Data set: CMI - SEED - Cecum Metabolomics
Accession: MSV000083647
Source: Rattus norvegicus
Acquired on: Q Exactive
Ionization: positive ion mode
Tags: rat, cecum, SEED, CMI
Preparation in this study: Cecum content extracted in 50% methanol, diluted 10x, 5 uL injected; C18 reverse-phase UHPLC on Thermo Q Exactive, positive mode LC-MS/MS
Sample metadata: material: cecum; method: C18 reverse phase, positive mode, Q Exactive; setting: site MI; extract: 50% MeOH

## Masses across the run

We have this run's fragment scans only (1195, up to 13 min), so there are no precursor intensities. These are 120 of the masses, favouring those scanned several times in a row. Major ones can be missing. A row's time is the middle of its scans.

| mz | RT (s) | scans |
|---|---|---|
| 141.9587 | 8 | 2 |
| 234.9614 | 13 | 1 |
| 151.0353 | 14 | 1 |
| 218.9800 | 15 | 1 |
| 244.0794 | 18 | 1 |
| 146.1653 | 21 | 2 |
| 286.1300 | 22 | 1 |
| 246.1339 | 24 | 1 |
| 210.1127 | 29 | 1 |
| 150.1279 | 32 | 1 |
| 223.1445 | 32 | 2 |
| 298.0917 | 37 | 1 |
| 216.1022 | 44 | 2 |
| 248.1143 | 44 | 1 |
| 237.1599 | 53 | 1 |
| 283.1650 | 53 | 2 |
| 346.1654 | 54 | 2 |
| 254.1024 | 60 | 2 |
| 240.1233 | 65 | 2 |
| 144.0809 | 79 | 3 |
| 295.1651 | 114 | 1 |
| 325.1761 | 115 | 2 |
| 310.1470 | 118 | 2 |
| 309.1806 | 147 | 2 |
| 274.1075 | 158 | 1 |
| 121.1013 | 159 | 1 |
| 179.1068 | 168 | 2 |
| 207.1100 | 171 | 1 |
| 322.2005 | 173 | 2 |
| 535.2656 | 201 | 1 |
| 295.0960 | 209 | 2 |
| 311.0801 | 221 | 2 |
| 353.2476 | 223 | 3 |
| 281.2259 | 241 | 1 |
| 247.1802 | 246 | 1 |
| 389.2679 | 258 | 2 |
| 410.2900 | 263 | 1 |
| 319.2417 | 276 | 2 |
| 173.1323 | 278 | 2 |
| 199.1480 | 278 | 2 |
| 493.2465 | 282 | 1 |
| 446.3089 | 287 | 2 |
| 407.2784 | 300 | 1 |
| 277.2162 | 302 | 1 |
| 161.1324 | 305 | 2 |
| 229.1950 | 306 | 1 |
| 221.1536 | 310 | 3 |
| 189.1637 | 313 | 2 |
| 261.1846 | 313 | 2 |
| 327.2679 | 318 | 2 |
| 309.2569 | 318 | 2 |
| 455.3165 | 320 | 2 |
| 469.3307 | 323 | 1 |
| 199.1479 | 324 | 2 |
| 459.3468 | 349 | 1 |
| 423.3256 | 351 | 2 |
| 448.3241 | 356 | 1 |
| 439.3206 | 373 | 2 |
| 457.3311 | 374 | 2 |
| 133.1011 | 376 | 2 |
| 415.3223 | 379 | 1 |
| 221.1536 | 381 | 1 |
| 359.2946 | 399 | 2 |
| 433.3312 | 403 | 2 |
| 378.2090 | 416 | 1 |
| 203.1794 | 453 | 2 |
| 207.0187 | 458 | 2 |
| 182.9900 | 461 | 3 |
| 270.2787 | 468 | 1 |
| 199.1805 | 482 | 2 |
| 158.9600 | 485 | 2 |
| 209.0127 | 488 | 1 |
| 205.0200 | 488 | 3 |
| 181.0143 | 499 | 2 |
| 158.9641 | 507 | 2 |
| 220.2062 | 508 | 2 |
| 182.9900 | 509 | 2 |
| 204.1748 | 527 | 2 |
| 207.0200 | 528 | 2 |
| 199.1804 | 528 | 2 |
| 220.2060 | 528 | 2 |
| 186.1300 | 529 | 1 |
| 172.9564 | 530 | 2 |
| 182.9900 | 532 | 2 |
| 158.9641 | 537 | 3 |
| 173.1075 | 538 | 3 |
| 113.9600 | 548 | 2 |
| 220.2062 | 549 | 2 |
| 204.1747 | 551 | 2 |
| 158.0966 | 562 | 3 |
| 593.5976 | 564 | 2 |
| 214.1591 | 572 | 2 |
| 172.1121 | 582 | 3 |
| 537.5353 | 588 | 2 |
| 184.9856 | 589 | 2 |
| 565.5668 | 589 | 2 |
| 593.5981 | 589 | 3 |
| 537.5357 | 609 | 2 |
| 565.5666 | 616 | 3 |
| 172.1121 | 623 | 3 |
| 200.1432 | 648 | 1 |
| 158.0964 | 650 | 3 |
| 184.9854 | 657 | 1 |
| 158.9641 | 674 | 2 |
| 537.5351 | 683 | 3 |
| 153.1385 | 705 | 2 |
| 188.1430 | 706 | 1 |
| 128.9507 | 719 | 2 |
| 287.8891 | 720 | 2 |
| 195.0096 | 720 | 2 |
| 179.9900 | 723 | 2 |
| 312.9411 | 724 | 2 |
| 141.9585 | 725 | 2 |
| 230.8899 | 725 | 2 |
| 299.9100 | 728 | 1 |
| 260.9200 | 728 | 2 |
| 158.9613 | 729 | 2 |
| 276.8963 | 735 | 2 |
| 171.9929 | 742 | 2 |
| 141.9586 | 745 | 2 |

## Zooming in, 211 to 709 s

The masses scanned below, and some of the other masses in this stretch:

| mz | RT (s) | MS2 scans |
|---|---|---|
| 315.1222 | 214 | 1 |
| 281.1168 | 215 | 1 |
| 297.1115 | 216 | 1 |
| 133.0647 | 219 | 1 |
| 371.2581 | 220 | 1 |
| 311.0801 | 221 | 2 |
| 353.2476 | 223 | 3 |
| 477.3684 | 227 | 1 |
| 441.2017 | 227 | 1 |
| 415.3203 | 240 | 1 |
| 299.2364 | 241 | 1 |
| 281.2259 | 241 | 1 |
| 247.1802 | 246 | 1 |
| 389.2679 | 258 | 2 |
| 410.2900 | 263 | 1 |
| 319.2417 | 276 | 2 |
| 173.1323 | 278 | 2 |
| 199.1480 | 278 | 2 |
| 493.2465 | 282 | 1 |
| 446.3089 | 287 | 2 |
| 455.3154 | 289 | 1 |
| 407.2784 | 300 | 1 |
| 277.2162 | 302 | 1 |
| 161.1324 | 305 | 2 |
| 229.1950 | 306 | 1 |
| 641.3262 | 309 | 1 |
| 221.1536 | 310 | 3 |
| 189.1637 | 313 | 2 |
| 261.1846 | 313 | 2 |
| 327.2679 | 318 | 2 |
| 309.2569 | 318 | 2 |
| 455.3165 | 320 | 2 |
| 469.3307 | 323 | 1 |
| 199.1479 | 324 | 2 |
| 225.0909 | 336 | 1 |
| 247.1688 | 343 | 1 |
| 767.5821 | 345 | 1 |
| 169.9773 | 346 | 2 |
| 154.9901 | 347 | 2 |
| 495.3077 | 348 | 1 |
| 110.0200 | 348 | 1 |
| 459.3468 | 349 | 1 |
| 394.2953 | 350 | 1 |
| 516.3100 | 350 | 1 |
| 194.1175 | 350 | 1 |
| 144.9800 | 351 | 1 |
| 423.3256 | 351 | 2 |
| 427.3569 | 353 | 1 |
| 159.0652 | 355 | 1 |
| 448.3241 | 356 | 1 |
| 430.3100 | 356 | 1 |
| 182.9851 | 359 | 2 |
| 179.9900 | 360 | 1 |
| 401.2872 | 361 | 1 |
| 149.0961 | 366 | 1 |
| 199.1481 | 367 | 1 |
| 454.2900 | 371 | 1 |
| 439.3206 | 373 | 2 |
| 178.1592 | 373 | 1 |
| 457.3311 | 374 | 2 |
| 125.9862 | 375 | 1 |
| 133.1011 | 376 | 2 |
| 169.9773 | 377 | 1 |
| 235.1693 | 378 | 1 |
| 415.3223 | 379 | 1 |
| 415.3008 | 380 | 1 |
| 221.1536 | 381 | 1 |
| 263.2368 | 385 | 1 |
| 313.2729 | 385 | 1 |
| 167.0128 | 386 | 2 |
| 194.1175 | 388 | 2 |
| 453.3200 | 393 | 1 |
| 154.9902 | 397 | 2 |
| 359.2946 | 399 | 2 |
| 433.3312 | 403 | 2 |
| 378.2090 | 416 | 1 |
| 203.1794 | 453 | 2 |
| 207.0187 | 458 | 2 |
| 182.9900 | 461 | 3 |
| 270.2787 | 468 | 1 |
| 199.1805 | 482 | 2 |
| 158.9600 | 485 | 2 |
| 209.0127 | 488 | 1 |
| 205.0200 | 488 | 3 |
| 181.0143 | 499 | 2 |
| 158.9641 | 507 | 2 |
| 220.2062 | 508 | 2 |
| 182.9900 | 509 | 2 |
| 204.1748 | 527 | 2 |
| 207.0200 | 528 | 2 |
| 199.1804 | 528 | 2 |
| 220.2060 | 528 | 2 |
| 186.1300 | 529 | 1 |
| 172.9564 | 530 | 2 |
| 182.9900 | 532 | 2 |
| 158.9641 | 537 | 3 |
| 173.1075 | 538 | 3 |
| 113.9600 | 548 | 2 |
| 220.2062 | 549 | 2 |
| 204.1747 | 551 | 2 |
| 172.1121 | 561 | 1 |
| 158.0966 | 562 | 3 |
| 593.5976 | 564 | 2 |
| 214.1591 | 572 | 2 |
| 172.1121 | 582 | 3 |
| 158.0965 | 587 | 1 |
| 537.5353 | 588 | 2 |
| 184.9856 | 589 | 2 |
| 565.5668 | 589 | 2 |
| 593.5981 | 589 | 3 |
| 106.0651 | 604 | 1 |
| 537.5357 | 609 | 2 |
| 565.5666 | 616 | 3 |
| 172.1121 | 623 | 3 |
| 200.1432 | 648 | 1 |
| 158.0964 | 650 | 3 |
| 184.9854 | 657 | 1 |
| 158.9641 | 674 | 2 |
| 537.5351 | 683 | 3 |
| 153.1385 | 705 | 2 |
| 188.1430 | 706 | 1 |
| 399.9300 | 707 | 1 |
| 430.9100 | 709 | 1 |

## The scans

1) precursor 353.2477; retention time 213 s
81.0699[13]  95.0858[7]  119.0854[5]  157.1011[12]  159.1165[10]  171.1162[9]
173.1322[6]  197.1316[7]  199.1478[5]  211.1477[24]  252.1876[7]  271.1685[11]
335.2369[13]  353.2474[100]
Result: Ion formula C24H33O2+; adduct and structure open. Confidence 0.99. Likely class: Steroids and steroid derivatives.
Peaks:
  81.0699 = C6H9+
  95.0858 = C7H11+
  119.0854 = C9H11+
  157.1011 = C12H13+ loss of C12H20O2
  159.1165 = C12H15+ loss of C12H18O2
  171.1162 = C13H15+ loss of C11H18O2
  173.1322 = C13H17+ loss of C11H16O2
  197.1316 = C15H17+ loss of C9H16O2
  199.1478 = C15H19+ loss of C9H14O2
  211.1477 = C16H19+ loss of C8H14O2
  252.1876 = C19H24+•
  271.1685 = C18H23O2+ loss of C6H10
  335.2369 = C24H31O+ loss of H2O
  353.2474 = C24H33O2+ precursor

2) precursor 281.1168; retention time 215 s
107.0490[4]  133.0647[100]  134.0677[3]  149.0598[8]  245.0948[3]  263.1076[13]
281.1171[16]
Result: Ion formula C18H17O3+; adduct and structure open. Confidence 0.98. Likely class: Furanoid lignans.
Peaks:
  133.0647 = C9H9O+ loss of C9H8O2
  149.0598 = C9H9O2+ loss of C9H8O
  263.1076 = C18H15O2+ loss of H2O
  281.1171 = C18H17O3+ precursor

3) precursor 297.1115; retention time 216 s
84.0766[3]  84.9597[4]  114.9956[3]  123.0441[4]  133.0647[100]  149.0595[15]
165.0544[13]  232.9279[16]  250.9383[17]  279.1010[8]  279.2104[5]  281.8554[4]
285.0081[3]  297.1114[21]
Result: Ion formula C18H17O4+; adduct and structure open. Confidence 1.00.
Peaks:
  133.0647 = C9H9O+ loss of C9H8O3
  149.0595 = C9H9O2+ loss of C9H8O2
  165.0544 = C9H9O3+ loss of C9H8O
  279.1010 = C18H15O3+ loss of H2O
  297.1114 = C18H17O4+ precursor

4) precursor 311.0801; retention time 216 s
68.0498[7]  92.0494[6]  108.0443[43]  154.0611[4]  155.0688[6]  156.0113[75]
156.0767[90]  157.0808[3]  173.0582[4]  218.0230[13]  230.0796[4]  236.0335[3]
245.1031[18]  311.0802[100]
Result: Sulfadimethoxine, C12H14N4O4S, [M+H]+, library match (level 2). SMILES COc1cc(NS(=O)(=O)c2ccc(N)cc2)nc(OC)n1 The spectrum does not separate it from Sulfadoxine (COc1ncnc(NS(=O)(=O)c2ccc(N)cc2)c1OC). (Benzene and substituted derivatives).
Peaks:
  92.0494 = C6H6N+
  108.0443 = C6H6NO+
  154.0611 = C6H8N3O2+ loss of C6H7NO2S
  156.0113 = C6H6NO2S+ loss of C6H9N3O2
  156.0767 = C6H10N3O2+ loss of C6H5NO2S
  218.0230 = C6H8N3O4S+ loss of C6H7N
  245.1031 = C12H13N4O2+ loss of H2O2S
  311.0802 = C12H15N4O4S+ precursor

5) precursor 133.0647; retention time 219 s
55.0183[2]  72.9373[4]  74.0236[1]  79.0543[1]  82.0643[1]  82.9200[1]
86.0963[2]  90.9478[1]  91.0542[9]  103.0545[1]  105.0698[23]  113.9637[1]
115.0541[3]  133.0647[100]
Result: Ion formula C9H9O+; adduct and structure open. Confidence 1.00.
Peaks:
  55.0183 = C3H3O+ loss of C6H6
  79.0543 = C6H7+ loss of C3H2O
  91.0542 = C7H7+ loss of C2H2O
  103.0545 = C8H7+ loss of CH2O
  105.0698 = C8H9+ loss of CO
  115.0541 = C9H7+ loss of H2O
  133.0647 = C9H9O+ precursor

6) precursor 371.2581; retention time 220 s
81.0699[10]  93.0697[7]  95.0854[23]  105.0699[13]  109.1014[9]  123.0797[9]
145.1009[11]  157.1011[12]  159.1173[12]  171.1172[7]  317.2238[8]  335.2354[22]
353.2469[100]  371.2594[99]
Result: C24H35O3+; most likely C24H38O5 as [M+H-2H2O]+. No structure assigned. Confidence 0.75. Likely class: Steroids and steroid derivatives.
Peaks:
  81.0699 = C6H9+
  93.0697 = C7H9+
  95.0854 = C7H11+
  105.0699 = C8H9+
  109.1014 = C8H13+
  123.0797 = C8H11O+
  145.1009 = C11H13+
  157.1011 = C12H13+
  159.1173 = C12H15+
  171.1172 = C13H15+
  353.2469 = C24H33O2+ loss of H2O
  371.2594 = C24H35O3+ precursor
Candidates for C24H38O5 [M+H-2H2O]+, with the chance of each:
  CC(CCC(=O)O)C1CCC2C3C(=CC(O)C12C)C1(C)CCC(O)CC1CC3O, p=0.12
  CC(CCC(=O)O)C1CCC2C3C(=O)C(O)C4CC(O)CCC4(C)C3CCC12C, p=0.10
  CC(CCC(=O)O)C1CCC2C3C(O)C=C4CC(O)CCC4(C)C3C(O)CC12C, p=0.03
  other, p=0.75

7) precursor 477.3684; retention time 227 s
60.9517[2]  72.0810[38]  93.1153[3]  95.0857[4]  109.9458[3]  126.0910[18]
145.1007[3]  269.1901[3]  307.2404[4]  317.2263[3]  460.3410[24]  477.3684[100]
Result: Ion formula C28H49N2O4+; adduct and structure open. Confidence 0.99. Likely class: Steroids and steroid derivatives.
Peaks:
  72.0810 = C4H10N+
  95.0857 = C7H11+
  126.0910 = C7H12NO+
  145.1007 = C11H13+
  460.3410 = C28H46NO4+ loss of NH3
  477.3684 = C28H49N2O4+ precursor

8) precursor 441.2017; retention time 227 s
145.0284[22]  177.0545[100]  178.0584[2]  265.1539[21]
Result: C24H28N2O6, [M+H]+: Diferuloyl putrescine or an isomer (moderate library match). COc1cc(C=CC(=O)NCCCCNC(=O)C=Cc2ccc(O)c(OC)c2)ccc1O. Belongs to Phenols.
Peaks:
  145.0284 = C9H5O2+
  177.0545 = C10H9O3+
  265.1539 = C14H21N2O3+ loss of C10H8O3

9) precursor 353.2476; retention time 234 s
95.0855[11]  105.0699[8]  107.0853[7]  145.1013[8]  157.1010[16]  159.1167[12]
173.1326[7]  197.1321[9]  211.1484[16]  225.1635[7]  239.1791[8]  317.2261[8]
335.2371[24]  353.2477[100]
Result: Ion formula C24H33O2+; adduct and structure open. Confidence 0.99. Likely class: Steroids and steroid derivatives.
Peaks:
  95.0855 = C7H11+
  105.0699 = C8H9+
  107.0853 = C8H11+
  145.1013 = C11H13+
  157.1010 = C12H13+ loss of C12H20O2
  159.1167 = C12H15+ loss of C12H18O2
  173.1326 = C13H17+ loss of C11H16O2
  197.1321 = C15H17+ loss of C9H16O2
  211.1484 = C16H19+ loss of C8H14O2
  225.1635 = C17H21+ loss of C7H12O2
  239.1791 = C18H23+ loss of C6H10O2
  317.2261 = C24H29+ loss of 2 H2O
  335.2371 = C24H31O+ loss of H2O
  353.2477 = C24H33O2+ precursor

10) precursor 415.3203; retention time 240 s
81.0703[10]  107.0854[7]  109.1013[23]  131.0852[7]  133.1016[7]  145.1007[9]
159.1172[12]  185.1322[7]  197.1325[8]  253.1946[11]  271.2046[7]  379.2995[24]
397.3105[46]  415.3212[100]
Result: Ion formula C27H43O3+; adduct and structure open. Confidence 1.00. Likely class: Steroids and steroid derivatives.
Peaks:
  81.0703 = C6H9+
  107.0854 = C8H11+
  109.1013 = C8H13+
  131.0852 = C10H11+
  133.1016 = C10H13+
  145.1007 = C11H13+
  159.1172 = C12H15+
  185.1322 = C14H17+
  197.1325 = C15H17+
  253.1946 = C19H25+ loss of C8H18O3
  271.2046 = C19H27O+ loss of C8H16O2
  379.2995 = C27H39O+ loss of 2 H2O
  397.3105 = C27H41O2+ loss of H2O
  415.3212 = C27H43O3+ precursor

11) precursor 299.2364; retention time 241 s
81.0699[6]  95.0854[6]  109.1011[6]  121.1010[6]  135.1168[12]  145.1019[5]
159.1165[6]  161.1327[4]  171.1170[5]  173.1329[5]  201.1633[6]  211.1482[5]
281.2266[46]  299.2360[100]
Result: Ion formula C21H31O+; adduct and structure open. Confidence 1.00. Likely class: Steroids and steroid derivatives.
Peaks:
  81.0699 = C6H9+
  95.0854 = C7H11+
  109.1011 = C8H13+ loss of C13H18O
  121.1010 = C9H13+ loss of C12H18O
  135.1168 = C10H15+ loss of C11H16O
  145.1019 = C11H13+ loss of C10H18O
  159.1165 = C12H15+ loss of C9H16O
  161.1327 = C12H17+ loss of C9H14O
  171.1170 = C13H15+ loss of C8H16O
  173.1329 = C13H17+ loss of C8H14O
  201.1633 = C15H21+ loss of C6H10O
  211.1482 = C16H19+ loss of C5H12O
  281.2266 = C21H29+ loss of H2O
  299.2360 = C21H31O+ precursor

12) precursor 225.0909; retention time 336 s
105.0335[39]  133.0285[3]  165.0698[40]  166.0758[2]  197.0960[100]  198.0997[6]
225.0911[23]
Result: Tentatively methyl 2-hydroxy-2,2-diphenylacetate, COC(=O)C(O)(c1ccccc1)c1ccccc1 (C15H14O3, [M+H-H2O]+). Confidence 0.69.
Peaks:
  105.0335 = C7H5O+ loss of C8H8O
  165.0698 = C13H9+ loss of C2H4O2
  197.0960 = C14H13O+ loss of CO
  225.0911 = C15H13O2+ precursor
Candidates for C15H14O3 [M+H-H2O]+, with the chance of each:
  methyl 2-hydroxy-2,2-diphenylacetate, COC(=O)C(O)(c1ccccc1)c1ccccc1, p=0.69
  other, p=0.31

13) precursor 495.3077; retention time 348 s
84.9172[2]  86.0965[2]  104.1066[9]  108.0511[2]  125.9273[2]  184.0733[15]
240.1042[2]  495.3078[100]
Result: By mass alone: 104.1066 C5H14NO+, 86.0965 C5H12N+. Commonly read as 104.1066 (choline), though other structures fit. Formula: undetermined. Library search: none.

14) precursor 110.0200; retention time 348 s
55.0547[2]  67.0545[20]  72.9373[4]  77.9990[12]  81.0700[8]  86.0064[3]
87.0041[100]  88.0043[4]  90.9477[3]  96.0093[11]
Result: Formula: undetermined. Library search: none.

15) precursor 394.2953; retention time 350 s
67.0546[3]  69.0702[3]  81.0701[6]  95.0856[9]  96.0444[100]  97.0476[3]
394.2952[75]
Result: Ion formula probably C23H40NO4+. This scan alone may not settle the call. Confidence 0.76.
Peaks:
  81.0701 = C6H9+
  95.0856 = C7H11+
  96.0444 = C5H6NO+
  394.2952 = C23H40NO4+ precursor

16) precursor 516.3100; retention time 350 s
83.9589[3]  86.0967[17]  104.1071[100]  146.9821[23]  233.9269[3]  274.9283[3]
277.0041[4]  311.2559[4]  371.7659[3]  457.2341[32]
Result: By mass alone: 104.1071 C5H14NO+, 86.0967 C5H12N+. Commonly read as 104.1071 (choline), 86.0967 (leucine or isoleucine immonium), though other structures fit. Formula: undetermined. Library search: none.

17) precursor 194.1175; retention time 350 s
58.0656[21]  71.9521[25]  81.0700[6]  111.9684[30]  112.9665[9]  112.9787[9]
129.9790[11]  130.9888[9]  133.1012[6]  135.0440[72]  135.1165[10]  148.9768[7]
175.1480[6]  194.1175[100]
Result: C11H16NO2+; most likely C11H16NO2 as [M]+. No structure assigned. Confidence 0.72.
Peaks:
  58.0656 = C3H8N+ loss of C8H8O2
  81.0700 = C6H9+ loss of C5H7NO2
  133.1012 = C10H13+ loss of CH3NO2
  135.0440 = C8H7O2+ loss of C3H9N
  135.1165 = C10H15+ loss of CHNO2
  194.1175 = C11H16NO2+ precursor
Candidates for C11H16NO2 [M]+, with the chance of each:
  (4-carboxyphenyl)methyl-trimethylazanium, C[N+](C)(C)Cc1ccc(C(=O)O)cc1, p=0.53
  other, p=0.47

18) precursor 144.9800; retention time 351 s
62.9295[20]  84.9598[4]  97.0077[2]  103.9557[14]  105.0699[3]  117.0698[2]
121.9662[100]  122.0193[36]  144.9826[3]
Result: Reads as inorganic or metal-containing ion. Confidence 0.80.

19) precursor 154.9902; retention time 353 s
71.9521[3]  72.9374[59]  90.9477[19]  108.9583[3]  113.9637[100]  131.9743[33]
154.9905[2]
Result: Reads as inorganic or metal-containing ion. Confidence 0.80.

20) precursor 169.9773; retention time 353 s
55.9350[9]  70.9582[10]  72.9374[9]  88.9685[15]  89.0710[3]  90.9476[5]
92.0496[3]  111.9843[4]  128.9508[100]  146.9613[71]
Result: Reads as inorganic or metal-containing ion. Confidence 0.80.

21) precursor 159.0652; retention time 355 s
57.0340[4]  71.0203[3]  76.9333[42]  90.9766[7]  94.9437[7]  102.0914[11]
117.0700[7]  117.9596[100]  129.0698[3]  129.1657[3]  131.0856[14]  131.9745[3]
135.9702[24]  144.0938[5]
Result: Reads as inorganic or metal-containing ion. This scan alone may not settle the call. Confidence 0.78.

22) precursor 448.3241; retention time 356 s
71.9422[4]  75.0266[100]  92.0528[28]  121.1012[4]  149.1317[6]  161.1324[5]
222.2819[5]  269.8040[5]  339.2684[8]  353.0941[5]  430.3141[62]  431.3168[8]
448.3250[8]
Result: Ion formula probably C27H46NO2S+. Confidence 0.58.
Peaks:
  75.0266 = C3H7S+
  92.0528 = C3H10NS+
  121.1012 = C9H13+
  149.1317 = C11H17+
  161.1324 = C12H17+
  339.2684 = C24H35O+
  430.3141 = C27H44NOS+ loss of H2O
  448.3250 = C27H46NO2S+ precursor
Candidates for C27H47NO3S [M+H-H2O]+, with the chance of each:
  CSCCNC(=O)CCC(C)C1CCC2C3C(O)CC4CC(O)CCC4(C)C3CCC12C, p=0.41
  CSCCNC(=O)CCC(C)C1CCC2C3CCC4CC(O)CCC4(C)C3CC(O)C12C, p=0.05
  other, p=0.54

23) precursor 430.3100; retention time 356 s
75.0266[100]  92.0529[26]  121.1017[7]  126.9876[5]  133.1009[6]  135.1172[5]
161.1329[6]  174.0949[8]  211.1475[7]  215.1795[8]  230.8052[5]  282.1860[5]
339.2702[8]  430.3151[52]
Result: By mass alone: 161.1329 C12H17+, 135.1172 C10H15+, 133.1009 C10H13+, 121.1017 C9H13+. Formula: undetermined. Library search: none.

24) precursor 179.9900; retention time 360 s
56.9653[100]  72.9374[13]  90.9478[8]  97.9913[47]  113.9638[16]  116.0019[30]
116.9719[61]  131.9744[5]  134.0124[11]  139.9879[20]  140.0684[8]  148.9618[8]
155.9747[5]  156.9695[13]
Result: Reads as inorganic or metal-containing ion. Confidence 0.80.

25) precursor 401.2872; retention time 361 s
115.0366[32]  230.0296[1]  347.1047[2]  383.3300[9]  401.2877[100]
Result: C20H42NaO6+; most likely C20H42O6 as [M+Na]+. No structure assigned. This scan alone may not settle the call. Confidence 0.80.
Peaks:
  115.0366 = C3H8NaO3+
  401.2877 = C20H42NaO6+ precursor

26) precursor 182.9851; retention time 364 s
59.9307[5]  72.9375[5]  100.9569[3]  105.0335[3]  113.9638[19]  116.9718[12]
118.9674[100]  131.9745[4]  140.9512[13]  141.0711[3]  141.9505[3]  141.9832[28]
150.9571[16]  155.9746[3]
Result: Reads as inorganic or metal-containing ion. Confidence 0.80.

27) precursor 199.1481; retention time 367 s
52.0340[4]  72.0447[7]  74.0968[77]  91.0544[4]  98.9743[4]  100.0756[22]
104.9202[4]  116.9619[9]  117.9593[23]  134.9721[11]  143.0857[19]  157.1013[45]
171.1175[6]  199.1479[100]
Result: Ion formula probably C15H19+.

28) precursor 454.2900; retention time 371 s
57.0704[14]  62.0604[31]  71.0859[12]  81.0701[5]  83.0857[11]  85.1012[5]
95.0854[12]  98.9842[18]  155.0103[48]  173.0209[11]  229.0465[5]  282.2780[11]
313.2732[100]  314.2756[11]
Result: Tentatively the lipid LPE 16:0 (C21H44NO7P, [M+H]+). Confidence 0.63.
Peaks:
  57.0704 = C4H9+
  62.0604 = C2H8NO+
  71.0859 = C5H11+
  81.0701 = C6H9+
  83.0857 = C6H11+
  85.1012 = C6H13+
  95.0854 = C7H11+
  98.9842 = H4O4P+
  155.0103 = C3H8O5P+
  173.0209 = C3H10O6P+
  229.0465 = C6H14O7P+
  282.2780 = C18H36NO+ loss of C3H9O6P
  313.2732 = C19H37O3+ loss of C2H8NO4P

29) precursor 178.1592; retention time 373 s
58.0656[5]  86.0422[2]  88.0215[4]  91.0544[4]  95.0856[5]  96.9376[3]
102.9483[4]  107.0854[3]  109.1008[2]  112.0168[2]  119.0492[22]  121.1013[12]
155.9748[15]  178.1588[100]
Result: Ion formula C12H20N+; adduct and structure open.

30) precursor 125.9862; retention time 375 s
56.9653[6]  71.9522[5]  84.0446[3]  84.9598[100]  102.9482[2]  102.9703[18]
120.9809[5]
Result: Likely calcium adduct ion: CaC3H4NO2+. Confidence 0.65.

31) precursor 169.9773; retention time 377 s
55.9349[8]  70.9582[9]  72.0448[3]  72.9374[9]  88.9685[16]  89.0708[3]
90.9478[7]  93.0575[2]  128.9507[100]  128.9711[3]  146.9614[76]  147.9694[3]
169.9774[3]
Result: Reads as inorganic or metal-containing ion. Confidence 0.80.

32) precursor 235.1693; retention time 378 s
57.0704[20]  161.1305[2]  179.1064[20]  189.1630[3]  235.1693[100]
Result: Likely 3,5-Ditert-butyl-4-hydroxybenzaldehyde, CC(C)(C)c1cc(C=O)cc(C(C)(C)C)c1O (C15H22O2, [M+H]+). Confidence 0.88.
Peaks:
  57.0704 = C4H9+ (*C(C)(C)C)
  179.1064 = C11H15O2+ (*c1cc(C=O)cc(C(C)(C)C)c1O)
  189.1630 = C14H21+ loss of CH2O2
  235.1693 = C15H23O2+ precursor
Candidates for C15H22O2 [M+H]+, with the chance of each:
  3,5-Ditert-butyl-4-hydroxybenzaldehyde, CC(C)(C)c1cc(C=O)cc(C(C)(C)C)c1O, p=0.88
  3,5-Di-tert-butylsalicylaldehyde, CC(C)(C)c1cc(C=O)c(O)c(C(C)(C)C)c1, p=0.06
  other, p=0.06

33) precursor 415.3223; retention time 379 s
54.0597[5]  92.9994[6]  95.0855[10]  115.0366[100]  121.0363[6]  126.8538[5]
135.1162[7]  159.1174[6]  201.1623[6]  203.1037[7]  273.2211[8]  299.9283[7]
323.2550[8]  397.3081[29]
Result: Ion formula probably C27H43O3+. This scan alone may not settle the call.

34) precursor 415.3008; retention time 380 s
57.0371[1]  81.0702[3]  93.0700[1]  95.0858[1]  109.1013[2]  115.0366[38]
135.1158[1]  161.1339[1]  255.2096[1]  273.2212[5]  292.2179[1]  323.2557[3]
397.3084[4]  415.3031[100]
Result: Ion formula probably C21H44NaO6+. This scan alone may not settle the call. Confidence 0.84.
Peaks:
  81.0702 = C6H9+
  109.1013 = C8H13+
  115.0366 = C3H8NaO3+
  273.2212 = C19H29O+
  323.2557 = C18H36NaO3+ loss of C3H8O3
  415.3031 = C21H44NaO6+ precursor

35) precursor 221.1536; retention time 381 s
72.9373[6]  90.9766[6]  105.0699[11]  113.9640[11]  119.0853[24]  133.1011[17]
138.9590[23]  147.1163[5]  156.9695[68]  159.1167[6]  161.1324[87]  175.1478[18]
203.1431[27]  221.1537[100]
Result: C14H21O2+; most likely C14H20O2 as [M+H]+. No structure assigned. Confidence 0.88.
Peaks:
  105.0699 = C8H9+ loss of C6H12O2
  119.0853 = C9H11+ loss of C5H10O2
  133.1011 = C10H13+ loss of C4H8O2
  147.1163 = C11H15+ loss of C3H6O2
  159.1167 = C12H15+ loss of C2H6O2
  161.1324 = C12H17+ loss of C2H4O2
  175.1478 = C13H19+ loss of CH2O2
  203.1431 = C14H19O+ loss of H2O
  221.1537 = C14H21O2+ precursor

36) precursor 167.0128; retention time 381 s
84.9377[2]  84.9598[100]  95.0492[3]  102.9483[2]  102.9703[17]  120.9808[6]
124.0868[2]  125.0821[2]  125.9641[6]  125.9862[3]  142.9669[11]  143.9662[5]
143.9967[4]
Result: Reads as inorganic or metal-containing ion. Confidence 0.80.

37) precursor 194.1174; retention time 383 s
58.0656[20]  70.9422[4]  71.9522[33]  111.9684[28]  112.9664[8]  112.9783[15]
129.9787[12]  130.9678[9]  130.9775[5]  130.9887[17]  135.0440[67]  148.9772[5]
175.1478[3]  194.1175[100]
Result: C11H16NO2+; most likely C11H16NO2 as [M]+. No structure assigned.

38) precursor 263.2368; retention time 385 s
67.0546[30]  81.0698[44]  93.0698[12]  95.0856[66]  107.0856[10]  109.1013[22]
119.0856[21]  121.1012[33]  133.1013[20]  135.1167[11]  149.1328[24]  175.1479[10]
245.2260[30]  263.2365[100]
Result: Ion formula C18H31O+; adduct and structure open. Confidence 1.00. Likely class: Fatty Acyls.
Peaks:
  67.0546 = C5H7+ loss of C13H24O
  81.0698 = C6H9+ loss of C12H22O
  93.0698 = C7H9+ loss of C11H22O
  95.0856 = C7H11+ loss of C11H20O
  107.0856 = C8H11+ loss of C10H20O
  109.1013 = C8H13+ loss of C10H18O
  119.0856 = C9H11+ loss of C9H20O
  121.1012 = C9H13+ loss of C9H18O
  133.1013 = C10H13+ loss of C8H18O
  135.1167 = C10H15+ loss of C8H16O
  149.1328 = C11H17+ loss of C7H14O
  175.1479 = C13H19+ loss of C5H12O
  245.2260 = C18H29+ loss of H2O
  263.2365 = C18H31O+ precursor

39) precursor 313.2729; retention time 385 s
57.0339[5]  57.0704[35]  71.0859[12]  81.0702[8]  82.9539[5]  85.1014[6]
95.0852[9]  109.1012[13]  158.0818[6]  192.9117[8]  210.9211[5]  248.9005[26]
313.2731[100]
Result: Ion formula C19H37O3+; adduct and structure open. Confidence 0.93.
Peaks:
  57.0339 = C3H5O+
  57.0704 = C4H9+
  71.0859 = C5H11+
  81.0702 = C6H9+
  85.1014 = C6H13+
  95.0852 = C7H11+
  109.1012 = C8H13+
  313.2731 = C19H37O3+ precursor

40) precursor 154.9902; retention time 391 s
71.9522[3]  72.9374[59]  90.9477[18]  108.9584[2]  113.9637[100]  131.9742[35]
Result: Reads as inorganic or metal-containing ion. Confidence 0.80.

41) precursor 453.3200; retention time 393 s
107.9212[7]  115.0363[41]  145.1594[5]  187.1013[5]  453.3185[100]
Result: C24H46NaO6+; most likely C24H46O6 as [M+Na]+. No structure assigned. This scan alone may not settle the call. Confidence 0.91.
Peaks:
  115.0363 = C3H8NaO3+
  145.1594 = C9H21O+
  453.3185 = C24H46NaO6+ precursor

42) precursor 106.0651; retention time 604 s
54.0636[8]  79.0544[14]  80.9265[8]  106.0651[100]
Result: Ion formula C7H8N+; adduct and structure open.

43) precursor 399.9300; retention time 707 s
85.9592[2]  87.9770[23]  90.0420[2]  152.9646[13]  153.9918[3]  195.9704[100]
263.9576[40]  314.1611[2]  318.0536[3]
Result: Reads as inorganic or metal-containing ion. Confidence 0.80.

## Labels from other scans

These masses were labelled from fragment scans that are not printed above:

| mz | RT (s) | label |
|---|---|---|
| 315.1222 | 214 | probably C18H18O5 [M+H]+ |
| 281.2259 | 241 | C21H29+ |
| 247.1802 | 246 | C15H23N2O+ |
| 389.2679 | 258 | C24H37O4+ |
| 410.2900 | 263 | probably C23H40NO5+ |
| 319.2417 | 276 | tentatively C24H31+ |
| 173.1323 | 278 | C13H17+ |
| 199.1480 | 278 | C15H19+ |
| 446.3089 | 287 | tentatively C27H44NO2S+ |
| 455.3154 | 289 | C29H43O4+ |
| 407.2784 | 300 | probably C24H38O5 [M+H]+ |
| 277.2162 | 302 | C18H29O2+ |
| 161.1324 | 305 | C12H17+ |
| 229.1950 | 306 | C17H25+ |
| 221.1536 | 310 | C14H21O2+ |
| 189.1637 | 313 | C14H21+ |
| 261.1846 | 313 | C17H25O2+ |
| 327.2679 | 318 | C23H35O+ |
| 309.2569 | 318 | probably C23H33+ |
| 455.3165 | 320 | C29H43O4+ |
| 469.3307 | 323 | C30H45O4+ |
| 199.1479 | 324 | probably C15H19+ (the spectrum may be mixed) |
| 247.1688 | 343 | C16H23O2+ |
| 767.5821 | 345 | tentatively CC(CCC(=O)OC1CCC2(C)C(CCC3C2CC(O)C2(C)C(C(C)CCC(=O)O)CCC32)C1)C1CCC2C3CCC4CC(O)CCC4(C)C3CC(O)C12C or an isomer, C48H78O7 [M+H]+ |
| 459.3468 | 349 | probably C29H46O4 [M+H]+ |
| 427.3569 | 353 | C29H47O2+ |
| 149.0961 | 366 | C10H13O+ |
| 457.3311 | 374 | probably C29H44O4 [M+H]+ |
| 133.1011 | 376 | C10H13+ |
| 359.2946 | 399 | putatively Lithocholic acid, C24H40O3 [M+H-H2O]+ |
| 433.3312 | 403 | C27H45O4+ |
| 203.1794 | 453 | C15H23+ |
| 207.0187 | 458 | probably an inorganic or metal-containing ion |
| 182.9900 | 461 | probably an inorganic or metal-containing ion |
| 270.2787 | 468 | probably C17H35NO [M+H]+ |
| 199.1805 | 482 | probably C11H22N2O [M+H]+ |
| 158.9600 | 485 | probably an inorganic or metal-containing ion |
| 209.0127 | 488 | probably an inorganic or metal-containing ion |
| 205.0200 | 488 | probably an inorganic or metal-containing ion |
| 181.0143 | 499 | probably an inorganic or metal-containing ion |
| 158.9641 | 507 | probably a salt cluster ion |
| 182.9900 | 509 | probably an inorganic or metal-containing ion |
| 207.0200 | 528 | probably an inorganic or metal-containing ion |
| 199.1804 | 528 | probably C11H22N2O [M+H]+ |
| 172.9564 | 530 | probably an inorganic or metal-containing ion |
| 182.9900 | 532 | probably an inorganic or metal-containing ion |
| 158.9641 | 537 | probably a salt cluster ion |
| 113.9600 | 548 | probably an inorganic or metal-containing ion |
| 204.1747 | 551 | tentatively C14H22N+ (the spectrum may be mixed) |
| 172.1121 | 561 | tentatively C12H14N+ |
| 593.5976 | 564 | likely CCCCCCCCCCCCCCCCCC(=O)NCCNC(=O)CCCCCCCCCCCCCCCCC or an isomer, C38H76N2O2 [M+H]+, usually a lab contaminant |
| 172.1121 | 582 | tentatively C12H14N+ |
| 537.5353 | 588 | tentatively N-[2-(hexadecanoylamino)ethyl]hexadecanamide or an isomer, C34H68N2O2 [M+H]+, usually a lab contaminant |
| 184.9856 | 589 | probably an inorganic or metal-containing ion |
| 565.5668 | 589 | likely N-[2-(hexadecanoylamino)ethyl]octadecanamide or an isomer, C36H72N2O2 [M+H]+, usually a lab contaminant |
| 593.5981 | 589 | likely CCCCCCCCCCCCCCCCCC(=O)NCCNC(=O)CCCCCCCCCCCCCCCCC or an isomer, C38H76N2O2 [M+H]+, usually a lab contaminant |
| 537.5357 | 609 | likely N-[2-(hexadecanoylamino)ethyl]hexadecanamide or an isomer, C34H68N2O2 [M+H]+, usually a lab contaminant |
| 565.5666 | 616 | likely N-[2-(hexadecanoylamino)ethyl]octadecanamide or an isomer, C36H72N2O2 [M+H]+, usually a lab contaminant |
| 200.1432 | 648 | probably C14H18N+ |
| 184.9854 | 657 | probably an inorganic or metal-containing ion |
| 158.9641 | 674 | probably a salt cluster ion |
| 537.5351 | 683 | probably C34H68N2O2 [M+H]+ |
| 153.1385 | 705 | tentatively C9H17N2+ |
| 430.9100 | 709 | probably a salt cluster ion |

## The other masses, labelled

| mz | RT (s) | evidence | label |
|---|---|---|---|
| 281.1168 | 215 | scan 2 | C18H17O3+ |
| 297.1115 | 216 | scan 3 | C18H17O4+ |
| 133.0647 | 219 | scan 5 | C9H9O+ |
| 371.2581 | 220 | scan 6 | probably C24H38O5 [M+H-2H2O]+ |
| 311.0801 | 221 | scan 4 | putatively Sulfadimethoxine or an isomer, C12H14N4O4S [M+H]+, often an added standard |
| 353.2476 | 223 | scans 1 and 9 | C24H33O2+ |
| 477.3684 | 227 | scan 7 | C28H49N2O4+ |
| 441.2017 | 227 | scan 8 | tentatively Diferuloyl putrescine or an isomer, C24H28N2O6 [M+H]+ |
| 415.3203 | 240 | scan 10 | C27H43O3+ |
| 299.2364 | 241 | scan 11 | C21H31O+ |
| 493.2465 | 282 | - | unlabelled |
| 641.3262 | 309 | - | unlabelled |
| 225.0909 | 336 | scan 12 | tentatively methyl 2-hydroxy-2,2-diphenylacetate, C15H14O3 [M+H-H2O]+ |
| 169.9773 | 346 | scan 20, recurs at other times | probably an inorganic or metal-containing ion (perhaps background, or a peak's tail) |
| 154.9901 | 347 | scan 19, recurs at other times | probably an inorganic or metal-containing ion (perhaps background, or a peak's tail) |
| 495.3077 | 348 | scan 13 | unlabelled |
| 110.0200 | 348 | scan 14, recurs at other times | unlabelled (perhaps background, or a peak's tail) |
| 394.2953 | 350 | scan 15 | tentatively C23H40NO4+ |
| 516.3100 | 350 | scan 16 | unlabelled |
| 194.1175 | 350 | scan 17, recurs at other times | probably C11H16NO2 [M]+ (perhaps background, or a peak's tail) |
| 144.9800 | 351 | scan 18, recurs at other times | probably an inorganic or metal-containing ion (perhaps background, or a peak's tail) |
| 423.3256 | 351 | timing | probably [M+H-2H2O]+ of the molecule that gives 459.3468 (C29H46O4) |
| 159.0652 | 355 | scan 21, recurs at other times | probably an inorganic or metal-containing ion (perhaps background, or a peak's tail) |
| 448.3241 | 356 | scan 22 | tentatively C27H46NO2S+ |
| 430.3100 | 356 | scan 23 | unlabelled |
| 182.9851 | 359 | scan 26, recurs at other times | probably an inorganic or metal-containing ion (perhaps background, or a peak's tail) |
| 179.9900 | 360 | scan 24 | probably an inorganic or metal-containing ion |
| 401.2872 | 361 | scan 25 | probably C20H42O6 [M+Na]+ |
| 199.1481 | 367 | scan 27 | tentatively C15H19+ |
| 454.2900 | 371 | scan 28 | tentatively LPE 16:0, C21H44NO7P [M+H]+ |
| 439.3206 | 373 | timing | probably [M+H-H2O]+ of the molecule that gives 457.3311 (C29H44O4) |
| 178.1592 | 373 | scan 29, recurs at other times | probably C12H20N+ (perhaps background, or a peak's tail) |
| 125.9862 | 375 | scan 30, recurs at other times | probably a calcium adduct ion (perhaps background, or a peak's tail) |
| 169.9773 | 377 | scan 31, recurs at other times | probably an inorganic or metal-containing ion (perhaps background, or a peak's tail) |
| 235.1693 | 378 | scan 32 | likely 3,5-Ditert-butyl-4-hydroxybenzaldehyde, C15H22O2 [M+H]+, usually a lab contaminant |
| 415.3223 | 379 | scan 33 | tentatively C27H43O3+ |
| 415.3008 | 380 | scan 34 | tentatively C21H44NaO6+ |
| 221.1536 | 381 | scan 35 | probably C14H20O2 [M+H]+ |
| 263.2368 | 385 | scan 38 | C18H31O+ |
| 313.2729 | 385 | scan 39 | C19H37O3+ |
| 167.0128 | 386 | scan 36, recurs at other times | probably an inorganic or metal-containing ion (perhaps background, or a peak's tail) |
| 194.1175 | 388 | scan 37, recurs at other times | probably C11H16NO2 [M]+ (perhaps background, or a peak's tail) |
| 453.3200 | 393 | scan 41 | probably C24H46O6 [M+Na]+ |
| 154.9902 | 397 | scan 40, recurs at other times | probably an inorganic or metal-containing ion (perhaps background, or a peak's tail) |
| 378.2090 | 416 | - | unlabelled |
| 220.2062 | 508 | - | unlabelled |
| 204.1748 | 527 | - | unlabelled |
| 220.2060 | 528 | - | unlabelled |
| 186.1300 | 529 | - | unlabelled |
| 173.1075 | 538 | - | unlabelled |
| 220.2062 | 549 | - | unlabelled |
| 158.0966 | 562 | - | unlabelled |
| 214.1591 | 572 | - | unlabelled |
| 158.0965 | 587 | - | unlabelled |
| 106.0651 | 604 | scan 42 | probably C7H8N+ |
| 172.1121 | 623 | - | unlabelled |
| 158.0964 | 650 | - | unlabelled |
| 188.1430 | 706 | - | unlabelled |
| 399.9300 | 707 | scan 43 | probably an inorganic or metal-containing ion |

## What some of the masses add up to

- At 349 s, 2 masses probably come from one molecule, C29H46O4: 459.3468 [M+H]+ and 423.3256 [M+H-2H2O]+.
- At 374 s, 2 masses probably come from one molecule, C29H44O4: 457.3311 [M+H]+ and 439.3206 [M+H-H2O]+.